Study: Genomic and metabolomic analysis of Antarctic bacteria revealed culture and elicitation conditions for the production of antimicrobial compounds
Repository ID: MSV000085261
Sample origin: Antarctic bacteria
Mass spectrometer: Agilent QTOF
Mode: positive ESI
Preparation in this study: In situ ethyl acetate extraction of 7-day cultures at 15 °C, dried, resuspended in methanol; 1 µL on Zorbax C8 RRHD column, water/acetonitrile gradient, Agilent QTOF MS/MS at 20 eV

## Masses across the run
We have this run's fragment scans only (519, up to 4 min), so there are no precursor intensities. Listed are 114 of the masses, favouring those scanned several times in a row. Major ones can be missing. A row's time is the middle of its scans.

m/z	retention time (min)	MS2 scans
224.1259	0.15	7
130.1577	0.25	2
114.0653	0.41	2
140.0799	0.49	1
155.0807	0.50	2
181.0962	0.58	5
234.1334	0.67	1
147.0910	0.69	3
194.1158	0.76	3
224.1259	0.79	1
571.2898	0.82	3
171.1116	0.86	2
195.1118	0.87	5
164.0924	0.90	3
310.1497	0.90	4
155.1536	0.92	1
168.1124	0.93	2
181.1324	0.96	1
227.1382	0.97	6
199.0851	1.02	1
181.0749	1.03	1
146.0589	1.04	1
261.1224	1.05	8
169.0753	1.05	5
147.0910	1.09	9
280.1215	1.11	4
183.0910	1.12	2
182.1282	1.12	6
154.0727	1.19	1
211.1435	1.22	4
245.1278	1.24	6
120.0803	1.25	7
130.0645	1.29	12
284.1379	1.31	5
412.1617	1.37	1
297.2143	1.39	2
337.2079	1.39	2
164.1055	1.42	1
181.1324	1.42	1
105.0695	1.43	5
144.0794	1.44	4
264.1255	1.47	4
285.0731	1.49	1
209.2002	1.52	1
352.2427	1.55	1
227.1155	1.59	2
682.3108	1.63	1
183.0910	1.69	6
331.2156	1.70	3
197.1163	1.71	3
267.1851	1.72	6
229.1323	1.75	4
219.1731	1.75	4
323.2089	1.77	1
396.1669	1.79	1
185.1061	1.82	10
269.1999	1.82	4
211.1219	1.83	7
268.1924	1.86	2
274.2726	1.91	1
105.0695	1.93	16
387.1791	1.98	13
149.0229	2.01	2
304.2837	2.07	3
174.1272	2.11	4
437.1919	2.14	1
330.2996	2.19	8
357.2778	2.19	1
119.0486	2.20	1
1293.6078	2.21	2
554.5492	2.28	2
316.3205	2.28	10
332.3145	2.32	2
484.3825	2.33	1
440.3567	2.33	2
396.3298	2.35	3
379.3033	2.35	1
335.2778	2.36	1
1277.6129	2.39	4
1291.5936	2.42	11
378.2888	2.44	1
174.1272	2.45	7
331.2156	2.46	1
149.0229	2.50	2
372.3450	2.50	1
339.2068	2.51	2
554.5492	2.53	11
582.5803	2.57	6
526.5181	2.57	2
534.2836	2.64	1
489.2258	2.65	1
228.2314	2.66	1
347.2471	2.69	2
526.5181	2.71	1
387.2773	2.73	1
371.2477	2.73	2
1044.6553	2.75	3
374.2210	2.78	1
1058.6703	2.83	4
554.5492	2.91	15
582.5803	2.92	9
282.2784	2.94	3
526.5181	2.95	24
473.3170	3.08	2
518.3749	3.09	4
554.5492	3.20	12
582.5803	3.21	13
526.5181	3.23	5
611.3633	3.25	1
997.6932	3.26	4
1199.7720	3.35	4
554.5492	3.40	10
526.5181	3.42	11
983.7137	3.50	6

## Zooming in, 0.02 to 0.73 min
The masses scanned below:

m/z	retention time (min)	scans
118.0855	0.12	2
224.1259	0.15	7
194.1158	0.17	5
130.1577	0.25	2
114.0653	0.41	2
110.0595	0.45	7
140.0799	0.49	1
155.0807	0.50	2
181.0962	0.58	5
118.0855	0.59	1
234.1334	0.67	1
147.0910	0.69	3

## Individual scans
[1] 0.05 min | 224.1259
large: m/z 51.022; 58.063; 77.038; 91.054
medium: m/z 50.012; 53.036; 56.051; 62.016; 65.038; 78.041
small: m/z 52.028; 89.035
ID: Composition C12H18NO3+; not identified further. A better scan would help confirm this. Confidence 0.91.
Peaks:
  51.022: C4H3+
  58.063: C3H8N+
  65.038: C5H5+
  77.038: C6H5+
  91.054: C7H7+

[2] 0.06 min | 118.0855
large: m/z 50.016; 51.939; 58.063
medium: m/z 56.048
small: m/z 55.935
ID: Composition C5H12NO2+; not identified further. Some main peaks are unassigned, so the spectrum may be mixed.

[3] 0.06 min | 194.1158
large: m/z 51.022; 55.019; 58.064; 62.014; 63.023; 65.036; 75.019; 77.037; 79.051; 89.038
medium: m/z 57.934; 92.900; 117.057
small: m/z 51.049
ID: Ion C11H16NO2+, likely [M+H]+ of C11H15NO2; structure open. Confidence 0.83.
Peaks:
  51.022: C4H3+
  55.019: C3H3O+
  58.064: C3H8N+
  63.023: C5H3+
  77.037: C6H5+
  89.038: C7H5+
Structure candidates for C11H15NO2 [M+H]+, most likely first:
  3,4-Methylenedioxy-N-methylamphetamine (MDMA), CNC(C)Cc1ccc2c(c1)OCO2 (10%)
  1,3-Benzodioxolylbutanamine, CCC(N)Cc1ccc2c(c1)OCO2 (6%)
  other (84%)

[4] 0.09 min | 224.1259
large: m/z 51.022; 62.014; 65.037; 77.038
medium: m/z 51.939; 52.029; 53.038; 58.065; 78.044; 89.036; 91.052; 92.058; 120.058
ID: Composition C12H18NO3+; not identified further. A better scan would help confirm this. Confidence 0.91.
Peaks:
  51.022: C4H3+
  53.038: C4H5+
  58.065: C3H8N+
  65.037: C5H5+
  77.038: C6H5+

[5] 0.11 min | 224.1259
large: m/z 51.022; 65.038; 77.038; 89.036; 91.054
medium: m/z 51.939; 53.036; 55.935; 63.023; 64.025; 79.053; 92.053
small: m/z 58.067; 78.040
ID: Ion formula probably C12H18NO3+. A better scan would help confirm this. Confidence 0.88.
Peaks:
  51.022: C4H3+
  63.023: C5H3+
  65.038: C5H5+
  77.038: C6H5+
  79.053: C6H7+
  91.054: C7H7+

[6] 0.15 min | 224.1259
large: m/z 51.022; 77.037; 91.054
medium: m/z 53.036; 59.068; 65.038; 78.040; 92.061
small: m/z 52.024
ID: Ion formula probably C12H18NO3+. A better scan would help confirm this. Confidence 0.79.
Peaks:
  51.022: C4H3+
  65.038: C5H5+
  77.037: C6H5+
  91.054: C7H7+

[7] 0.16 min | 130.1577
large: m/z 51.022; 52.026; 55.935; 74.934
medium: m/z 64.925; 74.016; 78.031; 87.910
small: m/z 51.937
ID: Ion formula probably C8H20N+. A better scan would help confirm this. Some main peaks are unassigned, so the spectrum may be mixed.

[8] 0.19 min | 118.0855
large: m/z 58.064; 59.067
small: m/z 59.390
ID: Composition C5H12NO2+; not identified further. A better scan would help confirm this. Confidence 0.97.
Peaks:
  58.064: C3H8N+

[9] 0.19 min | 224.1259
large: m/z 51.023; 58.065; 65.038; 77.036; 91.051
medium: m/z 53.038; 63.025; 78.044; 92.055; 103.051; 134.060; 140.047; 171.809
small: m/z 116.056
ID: Composition C12H18NO3+; not identified further. A better scan would help confirm this. Confidence 0.96.
Peaks:
  51.023: C4H3+
  53.038: C4H5+
  58.065: C3H8N+
  65.038: C5H5+
  134.060: C8H8NO+

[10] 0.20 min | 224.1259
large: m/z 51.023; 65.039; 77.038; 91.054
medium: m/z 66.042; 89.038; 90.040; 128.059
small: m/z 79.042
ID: Ion formula probably C12H18NO3+. A better scan would help confirm this. Confidence 0.90.
Peaks:
  51.023: C4H3+
  65.039: C5H5+
  77.038: C6H5+
  89.038: C7H5+
  91.054: C7H7+

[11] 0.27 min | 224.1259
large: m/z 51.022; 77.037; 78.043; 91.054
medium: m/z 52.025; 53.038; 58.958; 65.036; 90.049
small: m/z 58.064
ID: Composition C12H18NO3+; not identified further. A better scan would help confirm this. Some main peaks are unassigned, so the spectrum may be mixed.

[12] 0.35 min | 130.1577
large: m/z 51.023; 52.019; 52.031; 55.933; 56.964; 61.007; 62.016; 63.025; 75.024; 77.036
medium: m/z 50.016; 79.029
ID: Ion formula probably C8H20N+. A better scan would help confirm this.

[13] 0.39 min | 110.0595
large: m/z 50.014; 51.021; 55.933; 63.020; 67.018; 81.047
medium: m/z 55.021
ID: Composition C6H8NO+; not identified further. Confidence 1.00.
Peaks:
  51.021: C4H3+
  67.018: C4H3O+

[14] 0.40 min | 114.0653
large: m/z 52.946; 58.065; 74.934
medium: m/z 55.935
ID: Ion C4H8N3O+, likely [M+H]+ of C4H7N3O; structure open. Confidence 0.92.
Peaks:
  58.065: C3H8N+

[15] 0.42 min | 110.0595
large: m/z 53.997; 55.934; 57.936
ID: Ion C6H8NO+, likely [M+H]+ of C6H7NO; structure open. Some main peaks are unassigned, so the spectrum may be mixed.

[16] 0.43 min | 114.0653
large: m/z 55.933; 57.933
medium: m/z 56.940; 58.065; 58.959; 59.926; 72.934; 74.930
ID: Composition C4H8N3O+; not identified further. A better scan would help confirm this. Some main peaks are unassigned, so the spectrum may be mixed.

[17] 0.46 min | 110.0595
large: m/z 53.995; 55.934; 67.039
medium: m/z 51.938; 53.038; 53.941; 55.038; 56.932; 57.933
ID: Composition C6H8NO+; not identified further. A better scan would help confirm this. Some main peaks are unassigned, so the spectrum may be mixed.

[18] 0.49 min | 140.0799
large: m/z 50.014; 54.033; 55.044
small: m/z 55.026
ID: Ion C6H10N3O+, likely [M+H]+ of C6H9N3O; structure open. A better scan would help confirm this. Confidence 0.79.
Peaks:
  54.033: C3H4N+

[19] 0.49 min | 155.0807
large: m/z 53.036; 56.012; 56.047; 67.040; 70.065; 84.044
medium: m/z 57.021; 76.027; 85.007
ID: Ion C7H11N2O2+, likely [M+H]+ of C7H10N2O2; structure open. Confidence 0.95.
Peaks:
  56.012: C2H2NO+
  70.065: C4H8N+
  84.044: C4H6NO+
Structure candidates for C7H10N2O2 [M+H]+, most likely first:
  3-propan-2-ylidenepiperazine-2,5-dione, CC(C)=C1NC(=O)CNC1=O (14%)
  Cyclo-prolylglycine, O=C1NCC(=O)N2CCCC12 (4%)
  other (82%)

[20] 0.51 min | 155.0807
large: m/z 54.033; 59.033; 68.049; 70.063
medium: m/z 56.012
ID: Ion C7H11N2O2+, likely [M+H]+ of C7H10N2O2; structure open. Some main peaks are unassigned, so the spectrum may be mixed.

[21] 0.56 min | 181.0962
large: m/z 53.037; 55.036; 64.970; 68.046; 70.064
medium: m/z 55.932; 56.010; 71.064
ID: Composition C9H13N2O2+; not identified further. A better scan would help confirm this. Confidence 0.96.
Peaks:
  53.037: C4H5+
  70.064: C4H8N+

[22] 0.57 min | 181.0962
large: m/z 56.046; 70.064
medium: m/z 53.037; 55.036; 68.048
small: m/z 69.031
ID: Composition C9H13N2O2+; not identified further. A better scan would help confirm this. Confidence 0.97.
Peaks:
  68.048: C4H6N+
  70.064: C4H8N+

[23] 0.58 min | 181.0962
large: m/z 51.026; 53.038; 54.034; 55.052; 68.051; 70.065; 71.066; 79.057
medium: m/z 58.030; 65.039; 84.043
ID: Composition C9H13N2O2+; not identified further. Confidence 0.99.
Peaks:
  53.038: C4H5+
  54.034: C3H4N+
  55.052: C4H7+
  65.039: C5H5+
  68.051: C4H6N+
  70.065: C4H8N+
  84.043: C4H6NO+

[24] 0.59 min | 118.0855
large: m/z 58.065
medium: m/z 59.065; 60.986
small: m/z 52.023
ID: Composition C5H12NO2+; not identified further. Confidence 0.99.
Peaks:
  58.065: C3H8N+

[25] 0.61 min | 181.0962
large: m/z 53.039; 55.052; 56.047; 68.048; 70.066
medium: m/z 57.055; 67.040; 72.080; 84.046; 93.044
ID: Composition C9H13N2O2+; not identified further. Confidence 0.99.
Peaks:
  53.039: C4H5+
  70.066: C4H8N+
  72.080: C4H10N+
  93.044: C5H5N2+

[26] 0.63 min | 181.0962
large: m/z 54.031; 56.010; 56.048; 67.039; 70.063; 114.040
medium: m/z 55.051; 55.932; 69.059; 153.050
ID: Composition C9H13N2O2+; not identified further. A better scan would help confirm this. Some main peaks are unassigned, so the spectrum may be mixed.

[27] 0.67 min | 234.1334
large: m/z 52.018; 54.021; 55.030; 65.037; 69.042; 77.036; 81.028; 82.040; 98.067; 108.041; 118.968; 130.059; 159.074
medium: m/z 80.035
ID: Ion formula probably C11H16N5O+. Confidence 0.58.
Peaks:
  52.018: C3H2N+
  55.030: C2H3N2+
  65.037: C5H5+
  82.040: C3H4N3+

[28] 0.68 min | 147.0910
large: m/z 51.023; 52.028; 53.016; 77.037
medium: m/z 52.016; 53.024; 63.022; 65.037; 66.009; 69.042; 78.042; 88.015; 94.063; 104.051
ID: Ion C9H11N2+, likely [M+H]+ of C9H10N2; structure open. Confidence 1.00.
Peaks:
  51.023: C4H3+
  63.022: C5H3+
  65.037: C5H5+
  94.063: C6H8N+
  104.051: C7H6N+
Structure candidates for C9H10N2 [M+H]+, most likely first:
  Dimethylbenzimidazole, Cc1cc2nc[nH]c2cc1C (28%)
  other (72%)

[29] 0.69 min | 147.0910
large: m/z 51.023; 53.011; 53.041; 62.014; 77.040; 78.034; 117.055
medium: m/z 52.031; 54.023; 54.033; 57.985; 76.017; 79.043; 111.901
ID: Ion C9H11N2+, likely [M+H]+ of C9H10N2; structure open. Confidence 0.94.
Peaks:
  51.023: C4H3+
  54.033: C3H4N+
  78.034: C5H4N+
Structure candidates for C9H10N2 [M+H]+, most likely first:
  Dimethylbenzimidazole, Cc1cc2nc[nH]c2cc1C (34%)
  Myosmine, c1cncc(C2=NCCC2)c1 (7%)
  Cc1ccc2c(n1)NCC=C2 (in silico) (3%)
  other (56%)

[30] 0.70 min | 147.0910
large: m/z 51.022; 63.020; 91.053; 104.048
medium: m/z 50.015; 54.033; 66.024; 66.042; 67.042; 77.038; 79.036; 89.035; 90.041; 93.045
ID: [M+H]+ of C9H10N2; best candidate, uncertain: Dimethylbenzimidazole, Cc1cc2nc[nH]c2cc1C. Confidence 0.69.
Peaks:
  51.022: C4H3+
  54.033: C3H4N+
  77.038: C6H5+
  91.053: C7H7+
  93.045: C5H5N2+
  104.048: C7H6N+
Structure candidates for C9H10N2 [M+H]+, most likely first:
  Dimethylbenzimidazole, Cc1cc2nc[nH]c2cc1C (69%)
  other (31%)

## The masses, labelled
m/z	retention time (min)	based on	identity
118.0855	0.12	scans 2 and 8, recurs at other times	probably C5H12NO2+ (the spectrum may be mixed) (perhaps background, or a peak's tail)
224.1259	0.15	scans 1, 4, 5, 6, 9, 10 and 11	probably C12H18NO3+
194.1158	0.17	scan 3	probably C11H15NO2 [M+H]+
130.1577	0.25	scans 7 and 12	tentatively C8H20N+ (the spectrum may be mixed)
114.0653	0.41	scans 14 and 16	probably C4H7N3O [M+H]+
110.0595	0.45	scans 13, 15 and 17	probably C6H7NO [M+H]+ (the spectrum may be mixed)
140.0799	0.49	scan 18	probably C6H9N3O [M+H]+
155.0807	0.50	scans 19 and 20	probably C7H10N2O2 [M+H]+
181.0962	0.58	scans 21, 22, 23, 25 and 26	probably C9H13N2O2+
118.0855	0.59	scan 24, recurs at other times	C5H12NO2+ (perhaps background, or a peak's tail)
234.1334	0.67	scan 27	tentatively C11H16N5O+
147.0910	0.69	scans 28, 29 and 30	tentatively Dimethylbenzimidazole, C9H10N2 [M+H]+